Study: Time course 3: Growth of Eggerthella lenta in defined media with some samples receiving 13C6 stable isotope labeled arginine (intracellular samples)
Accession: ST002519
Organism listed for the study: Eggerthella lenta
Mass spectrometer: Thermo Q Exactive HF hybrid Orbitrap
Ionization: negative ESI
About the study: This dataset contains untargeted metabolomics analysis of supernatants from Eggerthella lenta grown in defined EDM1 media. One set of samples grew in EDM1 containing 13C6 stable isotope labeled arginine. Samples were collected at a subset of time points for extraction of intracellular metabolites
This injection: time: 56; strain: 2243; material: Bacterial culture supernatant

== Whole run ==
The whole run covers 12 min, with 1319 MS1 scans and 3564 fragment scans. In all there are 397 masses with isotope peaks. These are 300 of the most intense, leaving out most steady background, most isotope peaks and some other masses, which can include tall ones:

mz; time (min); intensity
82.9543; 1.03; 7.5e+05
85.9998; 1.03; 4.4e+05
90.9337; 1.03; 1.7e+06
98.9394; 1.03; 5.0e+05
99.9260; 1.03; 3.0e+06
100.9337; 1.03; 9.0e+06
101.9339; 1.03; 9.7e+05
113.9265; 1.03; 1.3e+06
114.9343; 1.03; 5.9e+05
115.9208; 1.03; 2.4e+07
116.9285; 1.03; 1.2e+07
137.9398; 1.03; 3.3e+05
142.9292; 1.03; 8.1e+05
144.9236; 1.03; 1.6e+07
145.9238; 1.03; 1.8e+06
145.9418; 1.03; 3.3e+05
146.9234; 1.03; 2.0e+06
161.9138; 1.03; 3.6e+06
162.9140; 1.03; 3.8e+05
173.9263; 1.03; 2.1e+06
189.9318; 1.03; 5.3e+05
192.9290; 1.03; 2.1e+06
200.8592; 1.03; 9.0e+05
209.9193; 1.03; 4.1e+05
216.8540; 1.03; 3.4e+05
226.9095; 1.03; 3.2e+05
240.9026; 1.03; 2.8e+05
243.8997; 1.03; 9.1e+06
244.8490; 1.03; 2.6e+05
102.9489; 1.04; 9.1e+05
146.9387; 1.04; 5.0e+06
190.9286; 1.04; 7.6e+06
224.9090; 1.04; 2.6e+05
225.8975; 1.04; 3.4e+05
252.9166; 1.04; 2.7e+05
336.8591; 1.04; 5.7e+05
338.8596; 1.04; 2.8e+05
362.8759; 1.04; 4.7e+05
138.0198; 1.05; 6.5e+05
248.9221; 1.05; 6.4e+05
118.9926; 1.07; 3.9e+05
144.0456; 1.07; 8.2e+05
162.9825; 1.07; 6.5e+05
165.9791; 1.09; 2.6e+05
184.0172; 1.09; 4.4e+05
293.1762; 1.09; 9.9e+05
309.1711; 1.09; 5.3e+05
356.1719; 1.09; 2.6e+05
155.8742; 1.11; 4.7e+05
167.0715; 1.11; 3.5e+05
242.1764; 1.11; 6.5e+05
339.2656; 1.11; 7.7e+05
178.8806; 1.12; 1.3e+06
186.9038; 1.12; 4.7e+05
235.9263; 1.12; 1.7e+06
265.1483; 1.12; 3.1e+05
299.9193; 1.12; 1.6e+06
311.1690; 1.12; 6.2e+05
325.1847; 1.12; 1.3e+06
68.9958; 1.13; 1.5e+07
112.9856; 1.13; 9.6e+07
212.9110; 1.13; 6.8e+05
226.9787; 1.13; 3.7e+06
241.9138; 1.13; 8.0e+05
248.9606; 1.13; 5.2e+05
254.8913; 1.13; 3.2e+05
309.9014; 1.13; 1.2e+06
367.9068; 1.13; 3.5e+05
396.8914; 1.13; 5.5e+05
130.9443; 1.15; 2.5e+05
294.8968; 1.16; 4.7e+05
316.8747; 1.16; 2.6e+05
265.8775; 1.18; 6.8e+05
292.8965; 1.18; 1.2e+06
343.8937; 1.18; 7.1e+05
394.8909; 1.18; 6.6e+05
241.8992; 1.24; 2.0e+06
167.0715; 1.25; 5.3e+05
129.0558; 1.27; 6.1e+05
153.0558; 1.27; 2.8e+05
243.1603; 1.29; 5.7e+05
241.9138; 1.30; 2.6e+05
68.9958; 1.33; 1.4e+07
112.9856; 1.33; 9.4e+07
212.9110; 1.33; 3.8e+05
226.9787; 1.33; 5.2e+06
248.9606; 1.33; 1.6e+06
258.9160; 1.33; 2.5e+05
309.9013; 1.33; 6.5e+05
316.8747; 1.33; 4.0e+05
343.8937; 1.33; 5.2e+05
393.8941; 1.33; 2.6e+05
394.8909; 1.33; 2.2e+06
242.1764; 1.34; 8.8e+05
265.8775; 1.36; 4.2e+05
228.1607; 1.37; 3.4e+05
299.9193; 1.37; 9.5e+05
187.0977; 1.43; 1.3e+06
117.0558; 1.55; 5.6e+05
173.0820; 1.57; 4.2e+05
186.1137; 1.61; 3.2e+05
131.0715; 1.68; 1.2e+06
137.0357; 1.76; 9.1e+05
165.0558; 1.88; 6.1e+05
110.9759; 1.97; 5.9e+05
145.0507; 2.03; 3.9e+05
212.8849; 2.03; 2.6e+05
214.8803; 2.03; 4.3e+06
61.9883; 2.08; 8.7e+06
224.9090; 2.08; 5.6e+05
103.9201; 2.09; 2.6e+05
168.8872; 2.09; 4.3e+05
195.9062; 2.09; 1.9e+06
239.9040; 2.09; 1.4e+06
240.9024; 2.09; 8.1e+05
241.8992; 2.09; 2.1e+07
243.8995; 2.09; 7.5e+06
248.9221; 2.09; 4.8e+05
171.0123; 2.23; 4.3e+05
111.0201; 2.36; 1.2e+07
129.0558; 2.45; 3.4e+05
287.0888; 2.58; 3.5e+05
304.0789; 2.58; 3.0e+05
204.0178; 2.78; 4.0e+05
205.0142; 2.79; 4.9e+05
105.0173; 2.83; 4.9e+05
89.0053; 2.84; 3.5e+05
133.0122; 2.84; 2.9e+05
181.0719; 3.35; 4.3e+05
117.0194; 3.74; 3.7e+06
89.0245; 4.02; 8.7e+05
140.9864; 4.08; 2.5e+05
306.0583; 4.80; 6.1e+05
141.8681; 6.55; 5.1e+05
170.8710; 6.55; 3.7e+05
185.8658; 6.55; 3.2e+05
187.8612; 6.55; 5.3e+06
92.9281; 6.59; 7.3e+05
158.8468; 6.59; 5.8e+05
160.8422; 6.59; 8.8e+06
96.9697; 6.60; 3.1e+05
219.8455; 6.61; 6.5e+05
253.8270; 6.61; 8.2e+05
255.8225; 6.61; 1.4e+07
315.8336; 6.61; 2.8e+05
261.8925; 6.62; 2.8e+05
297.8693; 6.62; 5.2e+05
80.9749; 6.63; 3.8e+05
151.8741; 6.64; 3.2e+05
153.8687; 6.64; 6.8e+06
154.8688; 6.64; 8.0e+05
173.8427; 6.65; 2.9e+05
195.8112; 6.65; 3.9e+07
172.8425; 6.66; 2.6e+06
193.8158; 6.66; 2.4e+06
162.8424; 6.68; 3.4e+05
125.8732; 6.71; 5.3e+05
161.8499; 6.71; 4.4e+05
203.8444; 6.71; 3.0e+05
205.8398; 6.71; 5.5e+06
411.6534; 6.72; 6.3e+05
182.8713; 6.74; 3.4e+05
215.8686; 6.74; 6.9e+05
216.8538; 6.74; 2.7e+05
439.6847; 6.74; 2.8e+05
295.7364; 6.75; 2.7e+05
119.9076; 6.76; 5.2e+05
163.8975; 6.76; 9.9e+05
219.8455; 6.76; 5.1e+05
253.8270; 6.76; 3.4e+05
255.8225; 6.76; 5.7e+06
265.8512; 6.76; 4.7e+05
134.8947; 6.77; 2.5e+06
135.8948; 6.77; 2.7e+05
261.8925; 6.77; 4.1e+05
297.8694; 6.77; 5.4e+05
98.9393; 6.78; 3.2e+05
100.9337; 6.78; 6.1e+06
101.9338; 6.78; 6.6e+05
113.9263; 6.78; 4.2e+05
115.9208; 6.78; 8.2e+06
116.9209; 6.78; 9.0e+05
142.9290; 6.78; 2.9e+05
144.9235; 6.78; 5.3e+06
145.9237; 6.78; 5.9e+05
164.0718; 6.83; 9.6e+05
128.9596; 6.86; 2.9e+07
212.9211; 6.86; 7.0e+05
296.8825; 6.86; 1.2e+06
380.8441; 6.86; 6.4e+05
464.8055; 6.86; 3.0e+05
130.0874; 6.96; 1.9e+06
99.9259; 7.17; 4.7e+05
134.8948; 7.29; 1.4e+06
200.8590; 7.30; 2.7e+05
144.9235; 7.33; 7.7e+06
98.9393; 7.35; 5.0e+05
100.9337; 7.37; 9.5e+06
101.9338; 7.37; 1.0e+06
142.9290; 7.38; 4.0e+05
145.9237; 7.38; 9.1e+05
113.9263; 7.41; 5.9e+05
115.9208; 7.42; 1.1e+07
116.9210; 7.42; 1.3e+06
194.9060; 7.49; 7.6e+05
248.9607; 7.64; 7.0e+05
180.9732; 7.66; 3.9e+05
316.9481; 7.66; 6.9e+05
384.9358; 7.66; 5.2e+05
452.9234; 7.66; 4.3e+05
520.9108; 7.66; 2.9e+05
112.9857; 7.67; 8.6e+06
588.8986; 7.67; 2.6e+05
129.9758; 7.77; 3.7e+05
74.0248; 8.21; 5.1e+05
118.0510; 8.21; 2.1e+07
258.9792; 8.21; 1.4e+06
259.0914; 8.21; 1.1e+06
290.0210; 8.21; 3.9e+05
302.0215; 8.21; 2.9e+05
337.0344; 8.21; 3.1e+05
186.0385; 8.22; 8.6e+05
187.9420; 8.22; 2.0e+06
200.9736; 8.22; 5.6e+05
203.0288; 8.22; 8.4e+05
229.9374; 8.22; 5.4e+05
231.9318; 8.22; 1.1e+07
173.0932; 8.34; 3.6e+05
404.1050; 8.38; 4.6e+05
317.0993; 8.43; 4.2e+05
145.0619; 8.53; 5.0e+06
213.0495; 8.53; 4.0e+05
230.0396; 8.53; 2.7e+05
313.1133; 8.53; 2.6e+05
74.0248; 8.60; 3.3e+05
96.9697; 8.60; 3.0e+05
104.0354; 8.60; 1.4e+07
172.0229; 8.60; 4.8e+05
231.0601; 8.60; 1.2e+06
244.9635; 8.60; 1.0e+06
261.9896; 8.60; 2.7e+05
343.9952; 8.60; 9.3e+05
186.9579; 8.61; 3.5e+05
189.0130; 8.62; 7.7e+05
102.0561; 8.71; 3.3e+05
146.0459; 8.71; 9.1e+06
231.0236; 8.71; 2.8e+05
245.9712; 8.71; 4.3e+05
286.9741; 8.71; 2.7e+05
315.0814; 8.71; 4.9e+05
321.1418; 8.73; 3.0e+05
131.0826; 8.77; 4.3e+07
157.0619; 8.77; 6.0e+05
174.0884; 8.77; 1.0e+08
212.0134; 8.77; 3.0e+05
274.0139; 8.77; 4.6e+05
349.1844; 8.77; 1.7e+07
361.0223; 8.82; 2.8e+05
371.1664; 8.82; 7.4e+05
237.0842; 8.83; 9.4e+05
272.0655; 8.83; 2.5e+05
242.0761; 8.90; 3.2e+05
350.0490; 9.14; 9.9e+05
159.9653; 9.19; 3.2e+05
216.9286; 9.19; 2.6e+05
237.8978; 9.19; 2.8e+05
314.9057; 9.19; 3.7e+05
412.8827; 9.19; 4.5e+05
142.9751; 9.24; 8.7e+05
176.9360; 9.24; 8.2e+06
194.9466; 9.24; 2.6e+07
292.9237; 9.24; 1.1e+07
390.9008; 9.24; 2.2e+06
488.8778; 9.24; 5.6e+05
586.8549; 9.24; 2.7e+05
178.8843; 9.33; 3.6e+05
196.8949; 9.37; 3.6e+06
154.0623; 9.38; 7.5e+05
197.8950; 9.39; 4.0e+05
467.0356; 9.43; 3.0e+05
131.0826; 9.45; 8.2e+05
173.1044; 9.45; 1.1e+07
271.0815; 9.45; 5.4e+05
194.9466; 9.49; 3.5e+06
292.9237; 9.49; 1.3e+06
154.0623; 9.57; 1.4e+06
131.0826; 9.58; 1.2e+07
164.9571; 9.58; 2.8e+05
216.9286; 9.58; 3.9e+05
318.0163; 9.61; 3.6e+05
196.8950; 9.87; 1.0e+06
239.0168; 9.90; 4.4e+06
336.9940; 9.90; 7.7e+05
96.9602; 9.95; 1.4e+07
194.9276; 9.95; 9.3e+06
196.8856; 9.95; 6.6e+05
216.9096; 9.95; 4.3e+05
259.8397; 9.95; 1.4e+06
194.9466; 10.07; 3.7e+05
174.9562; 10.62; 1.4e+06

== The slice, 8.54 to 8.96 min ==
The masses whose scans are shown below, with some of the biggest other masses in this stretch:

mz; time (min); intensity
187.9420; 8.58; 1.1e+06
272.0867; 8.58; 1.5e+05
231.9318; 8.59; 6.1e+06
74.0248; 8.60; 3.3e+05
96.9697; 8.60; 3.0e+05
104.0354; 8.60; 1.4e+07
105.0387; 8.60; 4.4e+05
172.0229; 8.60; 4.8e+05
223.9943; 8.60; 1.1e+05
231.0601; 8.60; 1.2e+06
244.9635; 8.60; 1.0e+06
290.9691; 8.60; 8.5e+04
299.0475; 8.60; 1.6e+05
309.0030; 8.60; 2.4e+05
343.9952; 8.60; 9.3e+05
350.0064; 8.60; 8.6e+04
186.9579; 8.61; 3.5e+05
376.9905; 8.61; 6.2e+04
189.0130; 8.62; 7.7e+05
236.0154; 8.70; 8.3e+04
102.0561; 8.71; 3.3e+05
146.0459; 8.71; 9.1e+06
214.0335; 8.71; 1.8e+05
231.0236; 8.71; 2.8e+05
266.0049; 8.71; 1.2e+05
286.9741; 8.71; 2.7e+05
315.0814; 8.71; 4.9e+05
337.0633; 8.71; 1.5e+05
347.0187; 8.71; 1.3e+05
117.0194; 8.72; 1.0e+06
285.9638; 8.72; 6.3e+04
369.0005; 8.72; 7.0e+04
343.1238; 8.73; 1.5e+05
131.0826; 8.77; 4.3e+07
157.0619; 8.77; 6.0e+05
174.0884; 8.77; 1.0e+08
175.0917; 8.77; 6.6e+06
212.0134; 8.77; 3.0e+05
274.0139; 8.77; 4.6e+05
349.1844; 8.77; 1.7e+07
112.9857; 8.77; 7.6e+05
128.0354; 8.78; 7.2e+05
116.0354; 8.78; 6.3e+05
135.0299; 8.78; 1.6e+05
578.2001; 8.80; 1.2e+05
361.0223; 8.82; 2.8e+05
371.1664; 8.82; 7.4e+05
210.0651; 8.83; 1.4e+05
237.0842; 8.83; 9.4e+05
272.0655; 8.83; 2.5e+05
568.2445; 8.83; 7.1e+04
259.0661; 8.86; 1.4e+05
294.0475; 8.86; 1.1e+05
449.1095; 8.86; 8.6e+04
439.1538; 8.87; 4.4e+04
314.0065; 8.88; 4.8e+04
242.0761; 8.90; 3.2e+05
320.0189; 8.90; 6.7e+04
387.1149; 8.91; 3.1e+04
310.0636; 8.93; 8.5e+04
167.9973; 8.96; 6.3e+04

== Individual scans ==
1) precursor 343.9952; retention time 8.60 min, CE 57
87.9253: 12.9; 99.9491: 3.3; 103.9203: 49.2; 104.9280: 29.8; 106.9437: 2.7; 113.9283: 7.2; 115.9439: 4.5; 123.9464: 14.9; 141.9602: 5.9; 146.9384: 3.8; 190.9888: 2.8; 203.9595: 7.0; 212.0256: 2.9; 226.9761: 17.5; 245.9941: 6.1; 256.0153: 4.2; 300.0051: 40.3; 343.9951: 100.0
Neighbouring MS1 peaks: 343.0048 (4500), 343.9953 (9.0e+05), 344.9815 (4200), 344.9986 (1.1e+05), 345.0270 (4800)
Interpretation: Reads as inorganic or metal-containing ion.

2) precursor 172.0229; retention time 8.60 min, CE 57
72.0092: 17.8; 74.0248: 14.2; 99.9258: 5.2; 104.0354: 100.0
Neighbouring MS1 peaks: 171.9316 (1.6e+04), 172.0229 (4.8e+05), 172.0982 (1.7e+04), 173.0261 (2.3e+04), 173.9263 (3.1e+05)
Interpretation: Likely SERINE, NC(CO)C(=O)O (C3H7NO3, [M-H+HCOONa]-). Likely class: Carboxylic acids and derivatives. Another ion of the same compound would help confirm this.
Peak formulas, by exact mass: 72.0092: C2H2NO2-; 74.0248: C2H4NO2- glycinate; 104.0354: C3H6NO3- (loss of CHNaO2)

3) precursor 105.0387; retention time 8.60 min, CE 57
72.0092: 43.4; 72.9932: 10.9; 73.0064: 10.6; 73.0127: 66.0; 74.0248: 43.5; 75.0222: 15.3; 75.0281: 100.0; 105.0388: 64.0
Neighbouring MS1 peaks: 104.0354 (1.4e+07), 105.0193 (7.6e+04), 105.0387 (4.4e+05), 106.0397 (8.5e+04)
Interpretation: The ion is C3H6NO3-. The selected precursor is its M+1 isotope peak.

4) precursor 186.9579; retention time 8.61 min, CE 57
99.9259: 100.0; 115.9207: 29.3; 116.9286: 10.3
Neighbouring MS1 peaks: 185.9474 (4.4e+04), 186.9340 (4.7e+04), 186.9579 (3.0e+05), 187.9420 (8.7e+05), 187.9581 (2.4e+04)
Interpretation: Reads as inorganic or metal-containing ion.

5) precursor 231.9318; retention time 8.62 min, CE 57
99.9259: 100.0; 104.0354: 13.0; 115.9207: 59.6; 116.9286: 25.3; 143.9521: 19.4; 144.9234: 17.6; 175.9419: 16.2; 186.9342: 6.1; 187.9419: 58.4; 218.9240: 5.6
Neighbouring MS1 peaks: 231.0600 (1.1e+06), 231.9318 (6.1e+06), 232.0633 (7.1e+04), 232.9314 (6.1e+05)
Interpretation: Reads as inorganic or metal-containing ion.

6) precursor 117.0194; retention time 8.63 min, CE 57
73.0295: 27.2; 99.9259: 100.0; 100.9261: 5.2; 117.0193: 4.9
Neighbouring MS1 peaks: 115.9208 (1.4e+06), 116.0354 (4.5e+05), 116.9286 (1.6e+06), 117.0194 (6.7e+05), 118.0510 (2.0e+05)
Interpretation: Likely Succinic acid, O=C(O)CCC(=O)O (C4H6O4, [M-H]-). The spectrum may be mixed.

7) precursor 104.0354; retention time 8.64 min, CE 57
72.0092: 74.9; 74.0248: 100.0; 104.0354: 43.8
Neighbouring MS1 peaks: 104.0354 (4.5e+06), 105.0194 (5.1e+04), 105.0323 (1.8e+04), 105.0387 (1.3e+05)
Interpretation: Comes out with scan 2, and the two masses fit one molecule, C3H7NO3, as [M-H+HCOONa]- there and [M-H]- here. Likely SERINE, NC(CO)C(=O)O (C3H7NO3, [M-H]-). Likely class: Carboxylic acids and derivatives.
Peak formulas, by exact mass: 72.0092: C2H2NO2- (loss of CH4O); 74.0248: C2H4NO2- glycinate; 104.0354: C3H6NO3- precursor
Ranked candidates for C3H7NO3 [M-H]-: SERINE, NC(CO)C(=O)O: 0.89; none of these: 0.11

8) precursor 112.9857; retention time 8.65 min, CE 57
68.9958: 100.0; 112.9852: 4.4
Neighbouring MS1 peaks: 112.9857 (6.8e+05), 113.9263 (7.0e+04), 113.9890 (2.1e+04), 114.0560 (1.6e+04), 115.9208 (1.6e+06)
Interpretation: Likely Trifluoroacetic acid, O=C(O)C(F)(F)F (C2HF3O2, [M-H]-). Likely class: Carboxylic acids and derivatives. A better scan would help confirm this.
Peak formulas, by exact mass: 68.9958: CF3- (loss of CO2); 112.9852: C2F3O2- precursor
Ranked candidates for C2HF3O2 [M-H]-: Trifluoroacetic acid, O=C(O)C(F)(F)F: 0.77; none of these: 0.23

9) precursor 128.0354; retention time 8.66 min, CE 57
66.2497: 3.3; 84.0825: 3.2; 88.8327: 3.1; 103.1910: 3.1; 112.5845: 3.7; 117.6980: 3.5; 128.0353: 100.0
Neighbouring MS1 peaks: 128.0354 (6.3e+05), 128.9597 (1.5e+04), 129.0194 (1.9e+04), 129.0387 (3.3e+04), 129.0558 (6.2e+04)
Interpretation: The ion is C5H6NO3-. A better scan would help confirm this.

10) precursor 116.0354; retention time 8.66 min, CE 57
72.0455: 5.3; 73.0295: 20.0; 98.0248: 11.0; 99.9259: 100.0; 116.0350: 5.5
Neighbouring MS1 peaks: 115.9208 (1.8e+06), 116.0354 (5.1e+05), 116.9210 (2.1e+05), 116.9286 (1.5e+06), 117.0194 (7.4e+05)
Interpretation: The ion is C4H6NO3-. Much of the strong signal is not assigned to this ion. The spectrum may be mixed.

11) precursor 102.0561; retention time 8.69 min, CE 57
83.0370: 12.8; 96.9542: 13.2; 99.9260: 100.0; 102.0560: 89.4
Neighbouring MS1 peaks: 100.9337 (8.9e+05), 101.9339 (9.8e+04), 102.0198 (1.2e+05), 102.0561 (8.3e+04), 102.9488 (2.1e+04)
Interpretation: Best ion formula, uncertain: C4H8NO2-. Possibly formed in the source. The spectrum may be mixed.

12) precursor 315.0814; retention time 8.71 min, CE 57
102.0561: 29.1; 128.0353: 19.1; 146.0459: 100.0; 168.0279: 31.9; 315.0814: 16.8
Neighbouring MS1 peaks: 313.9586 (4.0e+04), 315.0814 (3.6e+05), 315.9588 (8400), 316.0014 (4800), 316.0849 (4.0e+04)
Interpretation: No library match. Formula: undetermined.

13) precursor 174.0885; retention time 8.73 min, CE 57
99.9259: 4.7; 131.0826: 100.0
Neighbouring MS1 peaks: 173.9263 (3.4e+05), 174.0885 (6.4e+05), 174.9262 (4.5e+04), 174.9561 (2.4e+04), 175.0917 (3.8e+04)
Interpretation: Likely Citrulline, NC(=O)NCCCC(N)C(=O)O (C6H13N3O3, [M-H]-). Likely class: Carboxylic acids and derivatives.
Peak formulas, by exact mass: 131.0826: C5H11N2O2- (loss of HNCO)
Ranked candidates for C6H13N3O3 [M-H]-: Citrulline, NC(=O)NCCCC(N)C(=O)O: 0.88; none of these: 0.12

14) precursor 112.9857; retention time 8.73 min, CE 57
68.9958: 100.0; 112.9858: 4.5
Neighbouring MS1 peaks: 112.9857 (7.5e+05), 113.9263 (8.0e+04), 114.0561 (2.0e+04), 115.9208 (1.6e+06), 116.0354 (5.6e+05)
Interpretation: Likely Trifluoroacetic acid, O=C(O)C(F)(F)F (C2HF3O2, [M-H]-). A better scan would help confirm this.
Peak formulas, by exact mass: 68.9958: CF3- (loss of CO2); 112.9858: C2F3O2- precursor
Ranked candidates for C2HF3O2 [M-H]-: Trifluoroacetic acid, O=C(O)C(F)(F)F: 0.76; none of these: 0.24

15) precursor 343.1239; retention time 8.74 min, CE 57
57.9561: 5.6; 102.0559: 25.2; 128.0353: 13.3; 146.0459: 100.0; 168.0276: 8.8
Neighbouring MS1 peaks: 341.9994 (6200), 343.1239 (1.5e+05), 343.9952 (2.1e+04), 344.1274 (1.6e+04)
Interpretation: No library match. Formula: undetermined.

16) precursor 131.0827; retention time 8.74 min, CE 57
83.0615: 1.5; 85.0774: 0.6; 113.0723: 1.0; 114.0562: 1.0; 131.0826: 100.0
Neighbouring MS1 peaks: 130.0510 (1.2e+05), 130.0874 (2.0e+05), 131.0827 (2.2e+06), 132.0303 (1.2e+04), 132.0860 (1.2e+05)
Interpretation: The ion is C5H11N2O2-. Likely class: Carboxylic acids and derivatives. Possibly formed in the source.
Peak formulas, by exact mass: 83.0615: C4H7N2- (loss of CH4O2); 85.0774: C4H9N2- (loss of CH2O2); 113.0723: C5H9N2O- (loss of H2O); 114.0562: C5H8NO2- (loss of NH3); 131.0826: C5H11N2O2- precursor

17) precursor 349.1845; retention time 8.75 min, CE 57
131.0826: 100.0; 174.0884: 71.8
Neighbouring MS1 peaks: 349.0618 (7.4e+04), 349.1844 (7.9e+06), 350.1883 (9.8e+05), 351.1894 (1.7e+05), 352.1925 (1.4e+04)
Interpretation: Elutes with scan 13, and the two masses fit one molecule, C6H13N3O3, as [M-H]- there and [2M-H]- here. That would make the ion C12H25N6O6-.
Peak formulas, by exact mass: 131.0826: C5H11N2O2-; 174.0884: C6H12N3O3-

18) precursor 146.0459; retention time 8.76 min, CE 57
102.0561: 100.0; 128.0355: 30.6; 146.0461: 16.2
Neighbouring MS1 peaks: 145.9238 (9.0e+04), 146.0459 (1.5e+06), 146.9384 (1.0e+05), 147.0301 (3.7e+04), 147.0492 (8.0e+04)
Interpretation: glutamic acid, NC(CCC(=O)O)C(=O)O; C5H9NO4, [M-H]-. No standard was run. Likely class: Carboxylic acids and derivatives.
Peak formulas, by exact mass: 102.0561: C4H8NO2- (loss of CO2); 128.0355: C5H6NO3- (loss of H2O); 146.0461: C5H8NO4- precursor
Ranked candidates for C5H9NO4 [M-H]-: glutamic acid, NC(CCC(=O)O)C(=O)O: 0.94; none of these: 0.06

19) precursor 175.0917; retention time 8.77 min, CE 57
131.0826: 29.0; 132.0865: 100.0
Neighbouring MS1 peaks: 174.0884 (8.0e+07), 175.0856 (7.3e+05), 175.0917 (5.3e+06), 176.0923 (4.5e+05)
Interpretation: Best ion formula, uncertain: C6H12N3O3-. The selected precursor is its M+1 isotope peak.

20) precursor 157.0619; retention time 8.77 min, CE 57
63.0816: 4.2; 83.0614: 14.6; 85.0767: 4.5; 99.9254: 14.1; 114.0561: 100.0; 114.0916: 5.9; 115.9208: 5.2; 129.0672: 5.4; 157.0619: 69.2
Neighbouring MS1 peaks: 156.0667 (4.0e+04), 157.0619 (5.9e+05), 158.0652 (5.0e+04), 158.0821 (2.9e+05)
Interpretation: C6H9N2O3-; most likely C6H10N2O3 as [M-H]-. No structure assigned.
Peak formulas, by exact mass: 83.0614: C4H7N2- (loss of C2H2O3); 85.0767: C4H9N2- (loss of C2O3); 114.0561: C5H8NO2- (loss of HNCO); 129.0672: C5H9N2O2- (loss of CO); 157.0619: C6H9N2O3- precursor
Ranked candidates for C6H10N2O3 [M-H]-: 2-oxo-1,3-diazepane-4-carboxylic acid, O=C1NCCCC(C(=O)O)N1: 0.18; 1-formamidopyrrolidine-2-carboxylic acid, O=CNN1CCCC1C(=O)O (in silico): 0.09; 5-amino-2-isocyanatopentanoic acid, NCCCC(N=C=O)C(=O)O: 0.06; none of these: 0.67

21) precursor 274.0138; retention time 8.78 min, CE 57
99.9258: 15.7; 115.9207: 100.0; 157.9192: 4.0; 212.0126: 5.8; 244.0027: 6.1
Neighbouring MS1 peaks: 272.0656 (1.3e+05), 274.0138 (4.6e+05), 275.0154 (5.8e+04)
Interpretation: Reads as inorganic or metal-containing ion.

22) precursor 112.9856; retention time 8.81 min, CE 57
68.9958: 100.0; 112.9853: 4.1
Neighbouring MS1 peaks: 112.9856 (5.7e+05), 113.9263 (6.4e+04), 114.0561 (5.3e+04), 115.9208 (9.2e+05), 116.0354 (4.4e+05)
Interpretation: Likely Trifluoroacetic acid, O=C(O)C(F)(F)F (C2HF3O2, [M-H]-). Likely class: Carboxylic acids and derivatives. A better scan would help confirm this.
Peak formulas, by exact mass: 68.9958: CF3- (loss of CO2); 112.9853: C2F3O2- precursor
Ranked candidates for C2HF3O2 [M-H]-: Trifluoroacetic acid, O=C(O)C(F)(F)F: 0.72; none of these: 0.28

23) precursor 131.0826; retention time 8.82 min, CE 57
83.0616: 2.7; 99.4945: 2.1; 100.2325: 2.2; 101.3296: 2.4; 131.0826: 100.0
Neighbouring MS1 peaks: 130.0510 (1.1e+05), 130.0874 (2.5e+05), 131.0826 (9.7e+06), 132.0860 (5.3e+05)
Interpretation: The ion is C5H11N2O2-. A better scan would help confirm this.

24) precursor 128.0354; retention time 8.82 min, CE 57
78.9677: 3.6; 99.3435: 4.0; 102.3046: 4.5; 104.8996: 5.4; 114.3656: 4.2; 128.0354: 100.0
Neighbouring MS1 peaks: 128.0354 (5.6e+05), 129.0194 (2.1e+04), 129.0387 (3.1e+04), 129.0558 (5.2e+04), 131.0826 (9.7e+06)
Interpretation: The ion is C5H6NO3-. A better scan would help confirm this.

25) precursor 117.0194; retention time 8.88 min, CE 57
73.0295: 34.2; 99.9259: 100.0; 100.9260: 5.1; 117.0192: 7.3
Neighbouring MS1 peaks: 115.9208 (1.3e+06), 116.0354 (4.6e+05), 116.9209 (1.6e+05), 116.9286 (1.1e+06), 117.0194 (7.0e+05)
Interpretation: Likely Succinic acid, O=C(O)CCC(=O)O (C4H6O4, [M-H]-). The spectrum may be mixed.

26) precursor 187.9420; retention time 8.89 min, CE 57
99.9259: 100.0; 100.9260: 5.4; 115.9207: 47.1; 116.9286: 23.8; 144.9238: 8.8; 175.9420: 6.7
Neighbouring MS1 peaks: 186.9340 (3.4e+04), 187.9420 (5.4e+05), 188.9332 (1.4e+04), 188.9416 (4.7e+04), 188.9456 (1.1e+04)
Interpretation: Reads as inorganic or metal-containing ion.

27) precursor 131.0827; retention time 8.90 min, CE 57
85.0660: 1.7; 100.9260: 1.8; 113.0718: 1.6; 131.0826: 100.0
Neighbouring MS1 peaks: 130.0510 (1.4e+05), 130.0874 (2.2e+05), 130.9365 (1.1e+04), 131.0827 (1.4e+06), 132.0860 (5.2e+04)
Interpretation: The ion is C5H11N2O2-. Possibly formed in the source.

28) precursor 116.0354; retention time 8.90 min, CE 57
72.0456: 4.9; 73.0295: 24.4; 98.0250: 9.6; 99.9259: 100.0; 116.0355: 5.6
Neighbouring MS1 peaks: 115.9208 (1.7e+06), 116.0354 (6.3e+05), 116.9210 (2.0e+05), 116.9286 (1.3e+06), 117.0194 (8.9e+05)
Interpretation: The ion is C4H6NO3-. Much of the strong signal is not assigned to this ion. The spectrum may be mixed.

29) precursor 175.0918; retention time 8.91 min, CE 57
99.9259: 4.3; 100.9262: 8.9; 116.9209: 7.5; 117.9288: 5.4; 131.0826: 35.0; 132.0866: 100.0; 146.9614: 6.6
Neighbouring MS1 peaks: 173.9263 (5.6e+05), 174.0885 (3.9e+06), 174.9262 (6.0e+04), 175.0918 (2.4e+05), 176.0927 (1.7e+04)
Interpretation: Best ion formula, uncertain: C6H12N3O3-. The selected precursor is its M+1 isotope peak.

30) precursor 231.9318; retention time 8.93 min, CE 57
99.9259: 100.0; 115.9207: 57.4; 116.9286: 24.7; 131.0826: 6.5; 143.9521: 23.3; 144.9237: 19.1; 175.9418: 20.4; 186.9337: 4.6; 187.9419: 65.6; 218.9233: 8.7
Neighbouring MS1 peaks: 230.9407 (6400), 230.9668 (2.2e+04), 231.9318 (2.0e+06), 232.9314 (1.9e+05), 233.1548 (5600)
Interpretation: Reads as inorganic or metal-containing ion.

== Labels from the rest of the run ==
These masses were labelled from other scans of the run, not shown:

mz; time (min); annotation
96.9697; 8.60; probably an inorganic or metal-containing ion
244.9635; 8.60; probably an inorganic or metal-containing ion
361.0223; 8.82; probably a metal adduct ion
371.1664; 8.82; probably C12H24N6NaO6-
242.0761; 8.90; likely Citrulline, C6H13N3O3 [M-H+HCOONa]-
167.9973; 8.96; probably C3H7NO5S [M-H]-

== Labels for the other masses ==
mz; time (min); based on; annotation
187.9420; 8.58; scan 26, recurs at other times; probably an inorganic or metal-containing ion (perhaps background, or a peak's tail)
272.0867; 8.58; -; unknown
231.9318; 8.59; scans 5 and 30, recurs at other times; probably an inorganic or metal-containing ion (perhaps background, or a peak's tail)
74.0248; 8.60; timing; probably an in-source fragment of the molecule that gives 104.0354 (likely SERINE)
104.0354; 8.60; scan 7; likely SERINE, C3H7NO3 [M-H]-
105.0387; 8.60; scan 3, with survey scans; probably an isotope peak of 104.0354
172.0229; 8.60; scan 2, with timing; probably [M-H+HCOONa]- of the molecule that gives 104.0354 (likely SERINE)
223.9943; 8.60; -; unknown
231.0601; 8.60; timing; probably [2M+Na-2H]- of the molecule that gives 104.0354 (likely SERINE)
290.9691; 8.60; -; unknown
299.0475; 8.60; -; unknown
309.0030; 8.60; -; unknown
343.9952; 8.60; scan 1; probably an inorganic or metal-containing ion
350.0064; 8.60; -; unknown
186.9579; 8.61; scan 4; probably an inorganic or metal-containing ion
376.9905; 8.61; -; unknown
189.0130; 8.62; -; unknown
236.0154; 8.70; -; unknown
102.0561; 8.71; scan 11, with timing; C4H8NO2-, probably an in-source fragment of the molecule that gives 146.0459 (glutamic acid)
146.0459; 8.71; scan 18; glutamic acid, C5H9NO4 [M-H]-
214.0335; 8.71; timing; probably [M-H+HCOONa]- of the molecule that gives 146.0459 (glutamic acid)
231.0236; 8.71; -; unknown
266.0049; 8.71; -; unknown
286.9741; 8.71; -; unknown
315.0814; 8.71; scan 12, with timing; probably [2M+Na-2H]- of the molecule that gives 146.0459 (glutamic acid)
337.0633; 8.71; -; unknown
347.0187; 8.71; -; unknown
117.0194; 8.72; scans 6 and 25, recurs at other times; likely Succinic acid, C4H6O4 [M-H]- (the spectrum may be mixed) (perhaps background, or a peak's tail)
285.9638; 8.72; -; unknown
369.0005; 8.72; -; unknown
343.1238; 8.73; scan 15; unknown
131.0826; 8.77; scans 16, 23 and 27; C5H11N2O2-
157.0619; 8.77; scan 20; probably C6H10N2O3 [M-H]-
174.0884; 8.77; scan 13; likely Citrulline, C6H13N3O3 [M-H]-
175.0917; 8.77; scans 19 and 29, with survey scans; probably an isotope peak of 174.0884
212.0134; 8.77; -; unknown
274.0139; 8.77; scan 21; probably an inorganic or metal-containing ion
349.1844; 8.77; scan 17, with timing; probably [2M-H]- of the molecule that gives 174.0884 (likely Citrulline)
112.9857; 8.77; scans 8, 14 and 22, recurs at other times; likely Trifluoroacetic acid, C2HF3O2 [M-H]-, usually a lab contaminant (perhaps background, or a peak's tail)
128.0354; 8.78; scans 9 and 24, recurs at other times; probably C5H6NO3- (perhaps background, or a peak's tail)
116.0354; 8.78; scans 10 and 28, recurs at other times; probably C4H6NO3- (the spectrum may be mixed) (perhaps background, or a peak's tail)
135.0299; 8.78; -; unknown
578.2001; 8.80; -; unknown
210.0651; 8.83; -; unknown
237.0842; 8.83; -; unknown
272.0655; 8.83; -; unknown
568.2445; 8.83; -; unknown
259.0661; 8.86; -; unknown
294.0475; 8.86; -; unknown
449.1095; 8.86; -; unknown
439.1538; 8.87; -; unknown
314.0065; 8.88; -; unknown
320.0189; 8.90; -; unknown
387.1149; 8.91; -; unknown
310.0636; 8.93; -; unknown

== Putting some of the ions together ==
- At 8.60 min, 4 masses probably come from one molecule, likely SERINE (C3H7NO3): 104.0354 [M-H]-, 172.0229 [M-H+HCOONa]-, 231.0601 [2M+Na-2H]- and 74.0248 fragment.
- At 8.71 min, 4 masses probably come from one molecule, glutamic acid (C5H9NO4): 146.0459 [M-H]-, 214.0335 [M-H+HCOONa]-, 315.0814 [2M+Na-2H]- and 102.0561 fragment.
- At 8.77 min, 2 masses probably come from one molecule, likely Citrulline (C6H13N3O3): 174.0884 [M-H]- and 349.1844 [2M-H]-.